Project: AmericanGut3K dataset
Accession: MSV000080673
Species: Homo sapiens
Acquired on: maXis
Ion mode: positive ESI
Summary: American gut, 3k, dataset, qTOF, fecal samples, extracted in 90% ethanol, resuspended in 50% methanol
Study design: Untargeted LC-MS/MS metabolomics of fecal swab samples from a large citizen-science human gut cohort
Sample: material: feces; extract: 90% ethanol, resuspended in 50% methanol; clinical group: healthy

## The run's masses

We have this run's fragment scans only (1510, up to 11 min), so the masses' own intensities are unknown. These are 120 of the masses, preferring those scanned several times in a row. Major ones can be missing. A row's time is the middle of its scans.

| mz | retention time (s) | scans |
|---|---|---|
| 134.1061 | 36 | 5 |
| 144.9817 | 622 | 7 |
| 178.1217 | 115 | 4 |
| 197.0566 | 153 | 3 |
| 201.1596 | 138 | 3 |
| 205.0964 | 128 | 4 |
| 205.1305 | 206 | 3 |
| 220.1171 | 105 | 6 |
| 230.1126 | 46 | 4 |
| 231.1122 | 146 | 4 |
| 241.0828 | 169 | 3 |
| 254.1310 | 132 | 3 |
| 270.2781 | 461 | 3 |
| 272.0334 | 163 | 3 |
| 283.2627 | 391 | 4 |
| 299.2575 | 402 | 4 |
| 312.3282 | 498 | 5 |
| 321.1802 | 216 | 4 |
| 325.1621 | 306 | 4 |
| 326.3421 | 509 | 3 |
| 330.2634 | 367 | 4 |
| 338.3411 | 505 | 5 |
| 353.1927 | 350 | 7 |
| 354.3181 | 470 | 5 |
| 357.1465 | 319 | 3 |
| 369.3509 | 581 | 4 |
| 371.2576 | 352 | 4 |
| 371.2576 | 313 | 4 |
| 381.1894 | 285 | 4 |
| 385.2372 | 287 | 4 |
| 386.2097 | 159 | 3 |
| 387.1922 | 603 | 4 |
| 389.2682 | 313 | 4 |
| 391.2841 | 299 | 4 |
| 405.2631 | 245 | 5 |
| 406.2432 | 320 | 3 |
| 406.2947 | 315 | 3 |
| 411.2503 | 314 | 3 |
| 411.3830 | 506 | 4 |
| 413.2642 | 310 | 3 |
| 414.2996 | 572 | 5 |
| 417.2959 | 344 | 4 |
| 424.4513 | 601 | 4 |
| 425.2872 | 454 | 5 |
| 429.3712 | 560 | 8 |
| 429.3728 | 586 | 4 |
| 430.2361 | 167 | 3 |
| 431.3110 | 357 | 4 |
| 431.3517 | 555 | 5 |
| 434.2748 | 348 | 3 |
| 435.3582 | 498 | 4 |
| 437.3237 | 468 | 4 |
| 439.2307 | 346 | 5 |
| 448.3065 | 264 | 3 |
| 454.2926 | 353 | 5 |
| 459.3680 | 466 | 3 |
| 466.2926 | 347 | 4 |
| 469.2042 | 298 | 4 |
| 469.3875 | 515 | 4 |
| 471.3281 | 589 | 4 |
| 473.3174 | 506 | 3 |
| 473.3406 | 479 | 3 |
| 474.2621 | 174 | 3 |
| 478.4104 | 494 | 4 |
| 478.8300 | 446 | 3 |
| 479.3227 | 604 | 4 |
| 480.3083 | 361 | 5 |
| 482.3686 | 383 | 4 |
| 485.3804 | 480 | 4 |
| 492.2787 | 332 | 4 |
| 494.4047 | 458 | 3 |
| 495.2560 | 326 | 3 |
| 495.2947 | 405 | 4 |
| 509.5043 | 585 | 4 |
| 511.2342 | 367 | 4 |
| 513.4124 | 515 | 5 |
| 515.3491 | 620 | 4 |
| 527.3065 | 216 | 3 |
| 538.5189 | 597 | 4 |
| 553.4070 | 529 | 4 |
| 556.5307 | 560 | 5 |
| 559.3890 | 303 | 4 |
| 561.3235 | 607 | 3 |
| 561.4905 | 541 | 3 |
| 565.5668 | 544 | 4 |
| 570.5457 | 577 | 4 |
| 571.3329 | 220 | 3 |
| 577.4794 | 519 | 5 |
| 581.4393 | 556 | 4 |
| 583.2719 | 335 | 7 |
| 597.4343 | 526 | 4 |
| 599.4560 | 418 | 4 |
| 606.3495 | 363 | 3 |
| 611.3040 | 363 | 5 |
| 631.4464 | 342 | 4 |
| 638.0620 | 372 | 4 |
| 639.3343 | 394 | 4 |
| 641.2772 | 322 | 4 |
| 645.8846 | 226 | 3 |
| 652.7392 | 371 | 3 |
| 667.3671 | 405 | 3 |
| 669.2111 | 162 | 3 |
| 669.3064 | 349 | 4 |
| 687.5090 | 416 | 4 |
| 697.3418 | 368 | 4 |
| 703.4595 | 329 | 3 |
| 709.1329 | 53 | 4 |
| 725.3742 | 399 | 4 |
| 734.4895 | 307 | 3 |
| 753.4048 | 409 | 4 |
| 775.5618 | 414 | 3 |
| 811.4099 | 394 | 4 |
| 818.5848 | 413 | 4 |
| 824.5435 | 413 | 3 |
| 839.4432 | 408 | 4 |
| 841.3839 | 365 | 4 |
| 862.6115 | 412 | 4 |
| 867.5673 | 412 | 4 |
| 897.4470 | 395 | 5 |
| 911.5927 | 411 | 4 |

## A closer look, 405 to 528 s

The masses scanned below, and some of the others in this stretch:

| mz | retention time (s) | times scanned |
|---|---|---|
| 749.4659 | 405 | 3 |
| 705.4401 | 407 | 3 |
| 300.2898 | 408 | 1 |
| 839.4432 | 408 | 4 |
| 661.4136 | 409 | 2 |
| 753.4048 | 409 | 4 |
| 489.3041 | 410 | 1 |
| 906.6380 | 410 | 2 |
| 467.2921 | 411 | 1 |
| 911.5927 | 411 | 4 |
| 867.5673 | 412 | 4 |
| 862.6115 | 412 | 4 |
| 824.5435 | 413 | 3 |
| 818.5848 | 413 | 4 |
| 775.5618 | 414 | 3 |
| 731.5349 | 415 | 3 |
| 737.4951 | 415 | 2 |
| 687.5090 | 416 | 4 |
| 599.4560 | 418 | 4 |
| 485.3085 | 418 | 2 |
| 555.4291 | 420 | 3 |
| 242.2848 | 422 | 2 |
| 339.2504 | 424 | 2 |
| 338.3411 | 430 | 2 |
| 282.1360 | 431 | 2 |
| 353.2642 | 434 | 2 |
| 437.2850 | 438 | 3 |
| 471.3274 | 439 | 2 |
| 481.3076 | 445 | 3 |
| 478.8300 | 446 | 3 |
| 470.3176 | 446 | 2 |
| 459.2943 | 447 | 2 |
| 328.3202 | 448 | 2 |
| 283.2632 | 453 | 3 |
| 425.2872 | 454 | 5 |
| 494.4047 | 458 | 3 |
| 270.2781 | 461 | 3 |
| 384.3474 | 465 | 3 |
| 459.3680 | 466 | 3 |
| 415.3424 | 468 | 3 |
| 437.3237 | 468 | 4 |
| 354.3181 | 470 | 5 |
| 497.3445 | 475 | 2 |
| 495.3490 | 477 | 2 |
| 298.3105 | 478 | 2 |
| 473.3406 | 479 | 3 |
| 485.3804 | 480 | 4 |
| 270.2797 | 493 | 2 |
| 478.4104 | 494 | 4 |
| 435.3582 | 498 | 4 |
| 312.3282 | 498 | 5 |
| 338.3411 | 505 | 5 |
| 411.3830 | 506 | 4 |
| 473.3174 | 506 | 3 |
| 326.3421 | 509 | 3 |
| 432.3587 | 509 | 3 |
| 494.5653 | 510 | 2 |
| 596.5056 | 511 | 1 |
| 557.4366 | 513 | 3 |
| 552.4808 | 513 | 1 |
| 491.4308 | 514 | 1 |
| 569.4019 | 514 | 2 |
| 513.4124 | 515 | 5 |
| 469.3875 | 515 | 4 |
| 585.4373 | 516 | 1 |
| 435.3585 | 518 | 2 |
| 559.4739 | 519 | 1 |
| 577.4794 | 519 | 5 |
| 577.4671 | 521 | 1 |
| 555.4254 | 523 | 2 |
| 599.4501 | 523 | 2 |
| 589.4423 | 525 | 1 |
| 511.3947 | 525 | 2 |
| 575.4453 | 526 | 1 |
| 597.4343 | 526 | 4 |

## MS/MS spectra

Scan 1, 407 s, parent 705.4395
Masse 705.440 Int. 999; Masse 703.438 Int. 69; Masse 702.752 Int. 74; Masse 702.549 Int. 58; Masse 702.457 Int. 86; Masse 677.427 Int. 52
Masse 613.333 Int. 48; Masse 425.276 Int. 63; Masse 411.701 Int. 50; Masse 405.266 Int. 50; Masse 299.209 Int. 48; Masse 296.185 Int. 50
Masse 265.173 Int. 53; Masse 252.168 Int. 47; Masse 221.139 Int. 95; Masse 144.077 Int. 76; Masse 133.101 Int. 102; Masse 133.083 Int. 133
The ion is C34H66NaO13+. A better scan would help confirm this.

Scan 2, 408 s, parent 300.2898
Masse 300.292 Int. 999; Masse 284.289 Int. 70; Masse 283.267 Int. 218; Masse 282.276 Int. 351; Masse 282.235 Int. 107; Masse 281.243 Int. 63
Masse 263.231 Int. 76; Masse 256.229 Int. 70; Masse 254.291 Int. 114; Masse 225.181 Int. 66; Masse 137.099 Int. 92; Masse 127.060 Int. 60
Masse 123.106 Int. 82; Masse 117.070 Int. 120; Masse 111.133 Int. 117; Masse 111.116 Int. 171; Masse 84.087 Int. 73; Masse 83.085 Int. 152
Low-mass fragments fit 111.116 C8H15+, 83.085 C6H11+. Formula: undetermined. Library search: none.

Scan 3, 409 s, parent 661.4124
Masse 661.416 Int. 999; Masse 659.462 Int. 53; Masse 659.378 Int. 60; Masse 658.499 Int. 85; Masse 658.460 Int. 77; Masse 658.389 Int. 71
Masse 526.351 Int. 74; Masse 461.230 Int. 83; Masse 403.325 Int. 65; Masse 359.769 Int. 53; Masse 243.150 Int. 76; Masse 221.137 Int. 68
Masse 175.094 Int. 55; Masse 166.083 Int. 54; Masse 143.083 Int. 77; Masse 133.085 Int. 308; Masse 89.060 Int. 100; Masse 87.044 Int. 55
The ion is C32H62NaO12+. A better scan would help confirm this.

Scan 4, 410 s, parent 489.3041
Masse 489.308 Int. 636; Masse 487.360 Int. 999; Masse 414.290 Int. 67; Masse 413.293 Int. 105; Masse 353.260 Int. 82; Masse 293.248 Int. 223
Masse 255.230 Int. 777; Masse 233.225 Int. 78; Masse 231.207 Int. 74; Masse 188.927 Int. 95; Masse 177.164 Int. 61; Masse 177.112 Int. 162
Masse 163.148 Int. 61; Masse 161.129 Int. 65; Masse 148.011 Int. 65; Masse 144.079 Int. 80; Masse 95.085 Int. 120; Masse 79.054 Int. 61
Low-mass fragments fit 163.148 C12H19+, 95.085 C7H11+, 79.054 C6H7+. Formula: undetermined. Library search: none.

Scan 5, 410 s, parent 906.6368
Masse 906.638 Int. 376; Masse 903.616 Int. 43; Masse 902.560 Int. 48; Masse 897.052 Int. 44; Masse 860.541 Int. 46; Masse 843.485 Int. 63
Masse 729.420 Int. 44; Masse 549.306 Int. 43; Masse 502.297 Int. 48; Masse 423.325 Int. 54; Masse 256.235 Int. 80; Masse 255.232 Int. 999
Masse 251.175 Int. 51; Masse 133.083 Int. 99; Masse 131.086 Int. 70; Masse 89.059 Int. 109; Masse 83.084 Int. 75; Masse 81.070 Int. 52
[M+NH4]+ of C44H88O17; probably CCCCCCCCCCCCCC(=O)OCCOCCOCCOCCOCCOCCOCCOCCOCCOCCOCCOCCOCCOCCOCCO or a near isomer. A better scan would help confirm this. Confidence 0.73.
Peak formulas, by exact mass:
81.070 = C6H9+
89.059 = C4H9O2+
131.086 = C10H11+
255.232 = C16H31O2+
423.325 = C29H43O2+
906.638 = C44H92NO17+ precursor

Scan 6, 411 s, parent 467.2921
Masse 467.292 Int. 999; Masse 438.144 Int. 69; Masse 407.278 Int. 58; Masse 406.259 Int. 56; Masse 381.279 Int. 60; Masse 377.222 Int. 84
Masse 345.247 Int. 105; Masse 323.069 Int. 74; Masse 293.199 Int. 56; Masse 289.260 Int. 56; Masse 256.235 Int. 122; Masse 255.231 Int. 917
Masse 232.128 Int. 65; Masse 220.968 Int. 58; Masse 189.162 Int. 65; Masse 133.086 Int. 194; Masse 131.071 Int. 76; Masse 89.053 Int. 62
[M+Na]+ of C31H40O2; best candidate, uncertain: Menaquinone-4, CC(C)=CCCC(C)=CCCC(C)=CCCC(C)=CCC1=C(C)C(=O)c2ccccc2C1=O. A better scan would help confirm this. Confidence 0.52.
Candidates for C31H40O2 [M+Na]+, with the chance of each:
Menaquinone-4, CC(C)=CCCC(C)=CCCC(C)=CCCC(C)=CCC1=C(C)C(=O)c2ccccc2C1=O, p=0.52
other, p=0.48
Peak formulas, by exact mass:
255.231 = C16H31O2+
381.279 = C26H37O2+ loss of C5H3Na
467.292 = C31H40NaO2+ precursor

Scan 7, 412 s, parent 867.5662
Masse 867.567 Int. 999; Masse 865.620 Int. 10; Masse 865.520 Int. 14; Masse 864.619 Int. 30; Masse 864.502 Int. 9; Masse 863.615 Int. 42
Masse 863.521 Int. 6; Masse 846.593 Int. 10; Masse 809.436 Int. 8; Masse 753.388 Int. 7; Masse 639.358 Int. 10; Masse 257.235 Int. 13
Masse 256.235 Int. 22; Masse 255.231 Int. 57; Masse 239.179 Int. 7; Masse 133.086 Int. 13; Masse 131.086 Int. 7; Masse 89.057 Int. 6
Ion formula probably C42H84NaO16+. Another ion of the same compound would help confirm this.

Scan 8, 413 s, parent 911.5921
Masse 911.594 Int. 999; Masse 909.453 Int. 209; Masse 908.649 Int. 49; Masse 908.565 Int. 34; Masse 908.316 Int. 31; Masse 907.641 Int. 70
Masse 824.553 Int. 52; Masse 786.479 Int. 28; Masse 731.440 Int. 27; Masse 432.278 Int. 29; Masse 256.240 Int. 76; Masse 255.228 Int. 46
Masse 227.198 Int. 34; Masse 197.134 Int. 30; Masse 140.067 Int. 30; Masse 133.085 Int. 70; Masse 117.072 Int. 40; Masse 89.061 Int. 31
Comes out with scan 5, and the two masses fit one molecule, C44H88O17, as [M+NH4]+ there and [M+Na]+ here. The ion is then C44H88NaO17+.

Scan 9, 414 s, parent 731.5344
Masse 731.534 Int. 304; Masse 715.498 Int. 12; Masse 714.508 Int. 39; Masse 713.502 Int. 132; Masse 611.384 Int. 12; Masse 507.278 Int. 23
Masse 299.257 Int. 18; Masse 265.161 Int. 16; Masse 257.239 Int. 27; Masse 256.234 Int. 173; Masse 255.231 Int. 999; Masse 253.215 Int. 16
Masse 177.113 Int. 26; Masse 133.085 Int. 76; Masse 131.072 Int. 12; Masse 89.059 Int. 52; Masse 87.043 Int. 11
Low-mass fragments fit 89.059 C4H9O2+. Tentative formulas, best first: C39H76N2O8P+, score 0.34. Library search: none.

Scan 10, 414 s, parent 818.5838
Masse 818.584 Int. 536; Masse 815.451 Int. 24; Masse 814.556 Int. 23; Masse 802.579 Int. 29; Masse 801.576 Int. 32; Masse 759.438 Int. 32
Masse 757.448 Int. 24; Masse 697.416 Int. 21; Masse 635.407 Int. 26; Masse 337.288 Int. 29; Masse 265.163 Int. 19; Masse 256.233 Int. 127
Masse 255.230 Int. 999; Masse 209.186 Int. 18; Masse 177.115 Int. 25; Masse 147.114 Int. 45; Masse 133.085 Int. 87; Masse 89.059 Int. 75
[M+NH4]+ of C40H80O15; probably CCCCCCCCCCCCCC(=O)OCCOCCOCCOCCOCCOCCOCCOCCOCCOCCOCCOCCOCCO or a near isomer. Confidence 0.75. Likely class: Fatty Acyls.
Peak formulas, by exact mass:
89.059 = C4H9O2+
133.085 = C6H13O3+
255.230 = C16H31O2+
818.584 = C40H84NO15+ precursor

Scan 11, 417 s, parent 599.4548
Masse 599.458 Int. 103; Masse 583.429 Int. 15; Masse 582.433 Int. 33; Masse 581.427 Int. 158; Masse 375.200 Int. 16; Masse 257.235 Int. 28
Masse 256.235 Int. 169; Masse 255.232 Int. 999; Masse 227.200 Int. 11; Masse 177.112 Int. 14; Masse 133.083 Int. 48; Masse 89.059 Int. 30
Ion formula probably C40H59N2O2+. The call may need more than this one scan. Confidence 0.60.
Peak formulas, by exact mass:
255.232 = C16H31O2+
599.458 = C40H59N2O2+ precursor

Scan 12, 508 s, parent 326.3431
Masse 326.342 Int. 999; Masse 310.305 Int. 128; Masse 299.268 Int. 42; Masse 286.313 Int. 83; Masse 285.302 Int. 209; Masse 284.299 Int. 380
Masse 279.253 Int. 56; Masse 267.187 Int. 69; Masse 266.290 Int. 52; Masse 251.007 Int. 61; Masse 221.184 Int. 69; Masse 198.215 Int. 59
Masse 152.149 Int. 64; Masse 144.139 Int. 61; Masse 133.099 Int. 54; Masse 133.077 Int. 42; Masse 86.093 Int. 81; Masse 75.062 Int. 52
The ion is C21H44NO+. A better scan would help confirm this.

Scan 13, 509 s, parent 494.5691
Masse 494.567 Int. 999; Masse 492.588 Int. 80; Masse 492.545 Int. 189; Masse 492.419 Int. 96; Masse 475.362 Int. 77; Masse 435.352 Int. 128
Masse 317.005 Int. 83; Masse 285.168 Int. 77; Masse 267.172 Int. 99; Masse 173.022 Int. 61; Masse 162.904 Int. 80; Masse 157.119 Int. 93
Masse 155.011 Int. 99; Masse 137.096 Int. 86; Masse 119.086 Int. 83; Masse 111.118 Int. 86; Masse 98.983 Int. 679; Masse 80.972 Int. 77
Ion formula probably C34H72N+. A better scan would help confirm this.

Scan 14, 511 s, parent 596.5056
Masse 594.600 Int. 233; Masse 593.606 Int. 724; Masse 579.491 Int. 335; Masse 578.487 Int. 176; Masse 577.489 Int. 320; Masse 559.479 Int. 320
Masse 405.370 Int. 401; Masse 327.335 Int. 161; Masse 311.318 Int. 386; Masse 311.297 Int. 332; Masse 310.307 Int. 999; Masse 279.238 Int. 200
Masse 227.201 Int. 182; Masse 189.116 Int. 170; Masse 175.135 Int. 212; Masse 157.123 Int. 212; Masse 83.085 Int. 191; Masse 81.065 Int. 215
Ion formula probably C32H70NO8+. A better scan would help confirm this.

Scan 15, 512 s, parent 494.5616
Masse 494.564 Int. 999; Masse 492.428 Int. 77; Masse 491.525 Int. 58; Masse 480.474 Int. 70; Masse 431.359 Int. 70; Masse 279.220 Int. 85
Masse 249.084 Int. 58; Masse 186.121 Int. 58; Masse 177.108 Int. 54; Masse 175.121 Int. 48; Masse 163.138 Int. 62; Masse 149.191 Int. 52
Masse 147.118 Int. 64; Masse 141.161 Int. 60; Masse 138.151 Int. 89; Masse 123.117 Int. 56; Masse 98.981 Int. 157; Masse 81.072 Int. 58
Low-mass fragments fit 123.117 C9H15+. Formula: undetermined. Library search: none.

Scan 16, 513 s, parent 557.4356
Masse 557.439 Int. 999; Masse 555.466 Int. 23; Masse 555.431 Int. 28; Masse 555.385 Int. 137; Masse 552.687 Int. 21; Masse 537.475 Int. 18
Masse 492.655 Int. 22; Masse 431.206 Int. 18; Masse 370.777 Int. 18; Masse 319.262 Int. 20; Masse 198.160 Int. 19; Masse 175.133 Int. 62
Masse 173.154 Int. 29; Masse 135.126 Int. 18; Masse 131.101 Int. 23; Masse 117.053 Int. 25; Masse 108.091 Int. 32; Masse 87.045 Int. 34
Low-mass fragments fit 173.154 C10H21O2+, 117.053 C5H9O3+. Formula: undetermined. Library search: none.

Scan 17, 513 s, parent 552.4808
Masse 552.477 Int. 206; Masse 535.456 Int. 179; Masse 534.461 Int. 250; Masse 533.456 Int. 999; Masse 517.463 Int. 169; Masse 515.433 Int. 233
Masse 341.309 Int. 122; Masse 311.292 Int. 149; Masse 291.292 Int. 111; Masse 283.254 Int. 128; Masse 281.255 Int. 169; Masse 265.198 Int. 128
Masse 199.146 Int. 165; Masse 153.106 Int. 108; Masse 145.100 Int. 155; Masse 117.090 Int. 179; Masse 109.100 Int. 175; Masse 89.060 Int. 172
The ion is C30H66NO7+. A better scan would help confirm this. Much of the strong signal is not assigned to this ion.

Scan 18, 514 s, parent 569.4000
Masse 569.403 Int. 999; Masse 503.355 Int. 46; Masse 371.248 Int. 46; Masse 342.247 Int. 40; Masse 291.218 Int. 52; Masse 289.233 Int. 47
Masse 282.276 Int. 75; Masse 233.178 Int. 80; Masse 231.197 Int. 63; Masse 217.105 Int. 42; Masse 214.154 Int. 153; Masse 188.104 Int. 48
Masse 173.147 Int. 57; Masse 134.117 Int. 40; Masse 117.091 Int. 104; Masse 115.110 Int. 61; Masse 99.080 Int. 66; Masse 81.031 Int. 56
Ion formula probably C30H58NaO8+. A better scan would help confirm this.

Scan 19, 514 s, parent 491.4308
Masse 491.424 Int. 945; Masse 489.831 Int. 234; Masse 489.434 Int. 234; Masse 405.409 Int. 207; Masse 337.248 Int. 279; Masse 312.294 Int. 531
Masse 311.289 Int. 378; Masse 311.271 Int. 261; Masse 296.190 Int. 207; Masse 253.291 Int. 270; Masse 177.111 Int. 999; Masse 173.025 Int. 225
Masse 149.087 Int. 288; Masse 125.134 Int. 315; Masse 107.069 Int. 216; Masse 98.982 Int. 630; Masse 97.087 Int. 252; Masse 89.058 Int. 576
Low-mass fragments fit 107.069 C4H11O3+, 89.058 C4H9O2+. Formula: undetermined. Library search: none.

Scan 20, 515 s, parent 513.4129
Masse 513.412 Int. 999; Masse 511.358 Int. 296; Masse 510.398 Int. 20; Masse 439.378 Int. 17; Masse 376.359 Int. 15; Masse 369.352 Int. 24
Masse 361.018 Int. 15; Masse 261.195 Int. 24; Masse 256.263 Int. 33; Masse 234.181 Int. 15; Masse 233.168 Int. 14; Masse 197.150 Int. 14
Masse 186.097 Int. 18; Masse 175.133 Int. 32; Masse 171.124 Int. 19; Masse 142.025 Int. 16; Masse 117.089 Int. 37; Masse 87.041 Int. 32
Ion formula probably C28H58NaO6+. Another ion of the same compound would help confirm this.

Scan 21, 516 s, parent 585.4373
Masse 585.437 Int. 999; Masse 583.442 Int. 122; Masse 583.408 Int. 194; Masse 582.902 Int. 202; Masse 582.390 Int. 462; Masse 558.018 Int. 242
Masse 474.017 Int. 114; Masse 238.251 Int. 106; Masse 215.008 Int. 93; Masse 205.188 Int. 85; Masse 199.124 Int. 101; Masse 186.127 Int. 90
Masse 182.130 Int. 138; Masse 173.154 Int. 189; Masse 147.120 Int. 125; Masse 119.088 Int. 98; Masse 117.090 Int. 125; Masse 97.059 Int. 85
Ion formula probably C33H61O8+. A better scan would help confirm this. Much of the strong signal is not assigned to this ion.

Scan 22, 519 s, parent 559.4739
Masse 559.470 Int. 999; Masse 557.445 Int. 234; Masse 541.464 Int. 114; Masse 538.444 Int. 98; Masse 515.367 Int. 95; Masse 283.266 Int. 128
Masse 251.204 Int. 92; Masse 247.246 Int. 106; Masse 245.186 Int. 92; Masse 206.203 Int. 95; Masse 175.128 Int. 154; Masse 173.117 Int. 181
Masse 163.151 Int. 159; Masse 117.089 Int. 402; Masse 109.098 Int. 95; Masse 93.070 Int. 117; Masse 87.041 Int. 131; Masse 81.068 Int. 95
Ion formula probably C36H63O4+. A better scan would help confirm this.

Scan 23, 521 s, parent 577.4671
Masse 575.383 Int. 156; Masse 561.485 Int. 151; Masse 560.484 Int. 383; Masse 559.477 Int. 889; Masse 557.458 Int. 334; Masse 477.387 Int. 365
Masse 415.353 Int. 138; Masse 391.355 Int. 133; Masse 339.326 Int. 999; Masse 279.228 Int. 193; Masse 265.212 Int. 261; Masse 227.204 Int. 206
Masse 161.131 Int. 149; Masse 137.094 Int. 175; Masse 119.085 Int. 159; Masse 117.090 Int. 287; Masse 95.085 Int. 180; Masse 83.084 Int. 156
Ion formula probably C32H65O8+. A better scan would help confirm this. Much of the strong signal is not assigned to this ion.

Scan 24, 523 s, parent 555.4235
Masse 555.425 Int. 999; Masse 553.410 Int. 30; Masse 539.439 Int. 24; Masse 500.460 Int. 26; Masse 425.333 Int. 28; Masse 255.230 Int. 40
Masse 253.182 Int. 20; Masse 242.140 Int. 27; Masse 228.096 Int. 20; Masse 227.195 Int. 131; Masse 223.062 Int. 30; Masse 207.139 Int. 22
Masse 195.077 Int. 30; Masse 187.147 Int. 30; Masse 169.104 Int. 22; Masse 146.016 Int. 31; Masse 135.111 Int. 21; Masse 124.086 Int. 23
The ion is C30H60NaO7+. A better scan would help confirm this.

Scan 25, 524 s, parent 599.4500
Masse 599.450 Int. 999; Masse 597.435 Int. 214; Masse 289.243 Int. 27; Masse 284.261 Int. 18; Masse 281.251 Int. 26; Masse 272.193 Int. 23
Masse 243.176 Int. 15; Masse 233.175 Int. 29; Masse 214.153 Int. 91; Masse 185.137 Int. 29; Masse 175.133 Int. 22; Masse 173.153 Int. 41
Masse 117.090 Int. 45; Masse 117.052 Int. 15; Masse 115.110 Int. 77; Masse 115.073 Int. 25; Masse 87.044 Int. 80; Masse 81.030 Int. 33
Ion formula probably C32H64NaO8+. A better scan would help confirm this.

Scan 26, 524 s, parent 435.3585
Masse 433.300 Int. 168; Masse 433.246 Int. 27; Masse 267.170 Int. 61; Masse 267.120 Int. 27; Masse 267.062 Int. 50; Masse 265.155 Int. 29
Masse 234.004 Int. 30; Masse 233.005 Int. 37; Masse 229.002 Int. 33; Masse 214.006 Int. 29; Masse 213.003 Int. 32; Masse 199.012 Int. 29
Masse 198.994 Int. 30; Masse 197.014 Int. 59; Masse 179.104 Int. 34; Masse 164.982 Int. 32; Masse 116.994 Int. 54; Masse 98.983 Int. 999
[M+H]+ of C24H51O4P; best candidate, uncertain: Tris(2-ethylhexyl)phosphate, CCCCC(CC)COP(=O)(OCC(CC)CCCC)OCC(CC)CCCC. Much of the strong signal is not assigned to this ion.

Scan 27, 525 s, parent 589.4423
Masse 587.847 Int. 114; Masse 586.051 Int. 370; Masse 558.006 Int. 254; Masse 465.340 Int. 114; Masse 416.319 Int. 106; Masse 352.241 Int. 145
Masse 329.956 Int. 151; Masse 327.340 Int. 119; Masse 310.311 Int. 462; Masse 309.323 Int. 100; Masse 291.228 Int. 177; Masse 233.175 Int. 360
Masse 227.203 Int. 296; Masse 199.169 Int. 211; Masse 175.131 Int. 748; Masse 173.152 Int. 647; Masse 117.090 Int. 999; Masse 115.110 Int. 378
Ion formula probably C36H61O6+. A better scan would help confirm this. Much of the strong signal is not assigned to this ion.

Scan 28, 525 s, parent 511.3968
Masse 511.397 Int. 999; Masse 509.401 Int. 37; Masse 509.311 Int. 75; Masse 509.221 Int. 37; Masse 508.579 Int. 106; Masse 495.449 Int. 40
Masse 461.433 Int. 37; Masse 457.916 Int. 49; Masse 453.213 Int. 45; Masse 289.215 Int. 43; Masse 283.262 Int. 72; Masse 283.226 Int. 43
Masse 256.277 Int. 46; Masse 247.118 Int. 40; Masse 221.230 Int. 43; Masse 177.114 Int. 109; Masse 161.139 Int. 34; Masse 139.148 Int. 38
Ion formula probably C28H56NaO6+. A better scan would help confirm this.

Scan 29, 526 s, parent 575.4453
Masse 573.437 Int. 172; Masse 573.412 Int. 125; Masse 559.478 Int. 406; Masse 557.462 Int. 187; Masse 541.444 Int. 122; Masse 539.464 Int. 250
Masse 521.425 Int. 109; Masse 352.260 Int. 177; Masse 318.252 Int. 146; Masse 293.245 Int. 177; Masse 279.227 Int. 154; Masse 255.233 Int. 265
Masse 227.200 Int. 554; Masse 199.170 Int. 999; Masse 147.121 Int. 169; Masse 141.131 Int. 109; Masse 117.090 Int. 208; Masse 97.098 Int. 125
Formula: undetermined. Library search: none.

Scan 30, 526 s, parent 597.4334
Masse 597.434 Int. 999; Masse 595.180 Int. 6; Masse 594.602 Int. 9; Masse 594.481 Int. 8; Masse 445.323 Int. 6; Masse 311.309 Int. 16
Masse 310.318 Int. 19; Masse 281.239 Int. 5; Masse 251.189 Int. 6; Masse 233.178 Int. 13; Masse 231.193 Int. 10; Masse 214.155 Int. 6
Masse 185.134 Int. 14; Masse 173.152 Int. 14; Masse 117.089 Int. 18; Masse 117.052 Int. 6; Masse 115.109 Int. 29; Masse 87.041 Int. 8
Ion formula probably C32H62NaO8+. Another ion of the same compound would help confirm this.

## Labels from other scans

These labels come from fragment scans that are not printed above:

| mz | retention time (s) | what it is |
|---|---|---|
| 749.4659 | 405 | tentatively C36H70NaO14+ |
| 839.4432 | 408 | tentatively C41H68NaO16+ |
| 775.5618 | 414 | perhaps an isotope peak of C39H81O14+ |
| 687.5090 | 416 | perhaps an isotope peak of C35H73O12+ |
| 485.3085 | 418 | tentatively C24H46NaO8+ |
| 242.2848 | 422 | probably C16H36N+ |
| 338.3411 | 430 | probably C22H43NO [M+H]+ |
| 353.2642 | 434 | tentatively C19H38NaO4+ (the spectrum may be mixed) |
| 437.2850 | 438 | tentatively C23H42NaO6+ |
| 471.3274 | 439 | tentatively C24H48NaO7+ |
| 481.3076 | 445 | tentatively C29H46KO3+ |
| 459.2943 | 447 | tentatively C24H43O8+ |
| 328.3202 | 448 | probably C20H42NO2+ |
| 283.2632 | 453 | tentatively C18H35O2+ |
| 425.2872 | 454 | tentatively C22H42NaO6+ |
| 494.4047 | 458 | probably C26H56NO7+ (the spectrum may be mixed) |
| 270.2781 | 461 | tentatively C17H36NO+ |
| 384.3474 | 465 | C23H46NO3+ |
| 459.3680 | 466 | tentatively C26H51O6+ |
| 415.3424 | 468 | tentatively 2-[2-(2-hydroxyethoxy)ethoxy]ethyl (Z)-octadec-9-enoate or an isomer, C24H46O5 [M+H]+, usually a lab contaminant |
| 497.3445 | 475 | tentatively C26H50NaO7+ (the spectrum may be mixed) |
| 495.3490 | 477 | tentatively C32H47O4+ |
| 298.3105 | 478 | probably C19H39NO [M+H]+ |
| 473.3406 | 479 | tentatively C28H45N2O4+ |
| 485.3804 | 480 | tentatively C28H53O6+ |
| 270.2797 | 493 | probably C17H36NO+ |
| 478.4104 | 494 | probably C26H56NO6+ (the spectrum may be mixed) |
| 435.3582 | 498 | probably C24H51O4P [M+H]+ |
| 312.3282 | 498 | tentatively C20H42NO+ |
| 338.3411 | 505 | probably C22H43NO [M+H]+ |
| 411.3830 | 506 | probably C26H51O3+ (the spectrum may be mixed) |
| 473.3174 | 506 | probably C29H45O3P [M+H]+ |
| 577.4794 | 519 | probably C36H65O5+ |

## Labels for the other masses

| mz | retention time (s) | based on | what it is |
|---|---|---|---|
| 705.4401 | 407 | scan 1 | probably C34H66NaO13+ |
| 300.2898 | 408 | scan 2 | unlabelled |
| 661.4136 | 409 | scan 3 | probably C32H62NaO12+ |
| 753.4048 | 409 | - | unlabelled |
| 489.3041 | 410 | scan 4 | unlabelled |
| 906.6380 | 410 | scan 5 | likely CCCCCCCCCCCCCC(=O)OCCOCCOCCOCCOCCOCCOCCOCCOCCOCCOCCOCCOCCOCCOCCO or an isomer, C44H88O17 [M+NH4]+, usually a lab contaminant |
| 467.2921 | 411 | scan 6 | tentatively Menaquinone-4, C31H40O2 [M+Na]+ |
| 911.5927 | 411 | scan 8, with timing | probably [M+Na]+ of the molecule that gives 906.6380 (C44H88O17), usually a lab contaminant |
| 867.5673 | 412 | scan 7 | tentatively C42H84NaO16+ |
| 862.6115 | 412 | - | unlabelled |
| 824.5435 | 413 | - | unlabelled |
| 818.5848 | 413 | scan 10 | likely CCCCCCCCCCCCCC(=O)OCCOCCOCCOCCOCCOCCOCCOCCOCCOCCOCCOCCOCCO or an isomer, C40H80O15 [M+NH4]+, usually a lab contaminant |
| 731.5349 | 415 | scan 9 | unlabelled |
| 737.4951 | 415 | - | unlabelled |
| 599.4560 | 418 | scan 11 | tentatively C40H59N2O2+ |
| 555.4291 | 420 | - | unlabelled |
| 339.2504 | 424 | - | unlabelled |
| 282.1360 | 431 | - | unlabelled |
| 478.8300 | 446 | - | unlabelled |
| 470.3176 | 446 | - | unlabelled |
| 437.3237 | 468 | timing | probably [M+Na]+ of the molecule that gives 415.3424 (C24H46O5), usually a lab contaminant |
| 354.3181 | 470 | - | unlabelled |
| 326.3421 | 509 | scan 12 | probably C21H44NO+ |
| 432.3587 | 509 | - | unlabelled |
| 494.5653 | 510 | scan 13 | tentatively C34H72N+ |
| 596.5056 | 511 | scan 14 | tentatively C32H70NO8+ |
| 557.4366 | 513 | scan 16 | unlabelled |
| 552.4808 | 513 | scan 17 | probably C30H66NO7+ (the spectrum may be mixed) |
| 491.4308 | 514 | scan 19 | unlabelled |
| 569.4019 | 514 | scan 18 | tentatively C30H58NaO8+ |
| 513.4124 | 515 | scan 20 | tentatively C28H58NaO6+ |
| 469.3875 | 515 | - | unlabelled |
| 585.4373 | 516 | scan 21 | tentatively C33H61O8+ (the spectrum may be mixed) |
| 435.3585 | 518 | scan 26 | tentatively Tris(2-ethylhexyl)phosphate, C24H51O4P [M+H]+ (the spectrum may be mixed), usually a lab contaminant |
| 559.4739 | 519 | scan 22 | tentatively C36H63O4+ |
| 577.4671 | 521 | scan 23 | tentatively C32H65O8+ (the spectrum may be mixed) |
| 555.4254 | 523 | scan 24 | probably C30H60NaO7+ |
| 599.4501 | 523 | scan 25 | tentatively C32H64NaO8+ |
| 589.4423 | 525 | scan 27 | tentatively C36H61O6+ (the spectrum may be mixed) |
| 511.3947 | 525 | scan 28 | tentatively C28H56NaO6+ |
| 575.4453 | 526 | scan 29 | unlabelled |
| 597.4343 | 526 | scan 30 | tentatively C32H62NaO8+ |

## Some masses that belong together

- At 410 s, 2 masses probably come from one molecule, likely CCCCCCCCCCCCCC(=O)OCCOCCOCCOCCOCCOCCOCCOCCOCCOCCOCCOCCOCCOCCOCCO or an isomer (C44H88O17), usually a lab contaminant: 906.6380 [M+NH4]+ and 911.5927 [M+Na]+.
- At 468 s, 2 masses probably come from one molecule, tentatively 2-[2-(2-hydroxyethoxy)ethoxy]ethyl (Z)-octadec-9-enoate or an isomer (C24H46O5), usually a lab contaminant: 415.3424 [M+H]+ and 437.3237 [M+Na]+.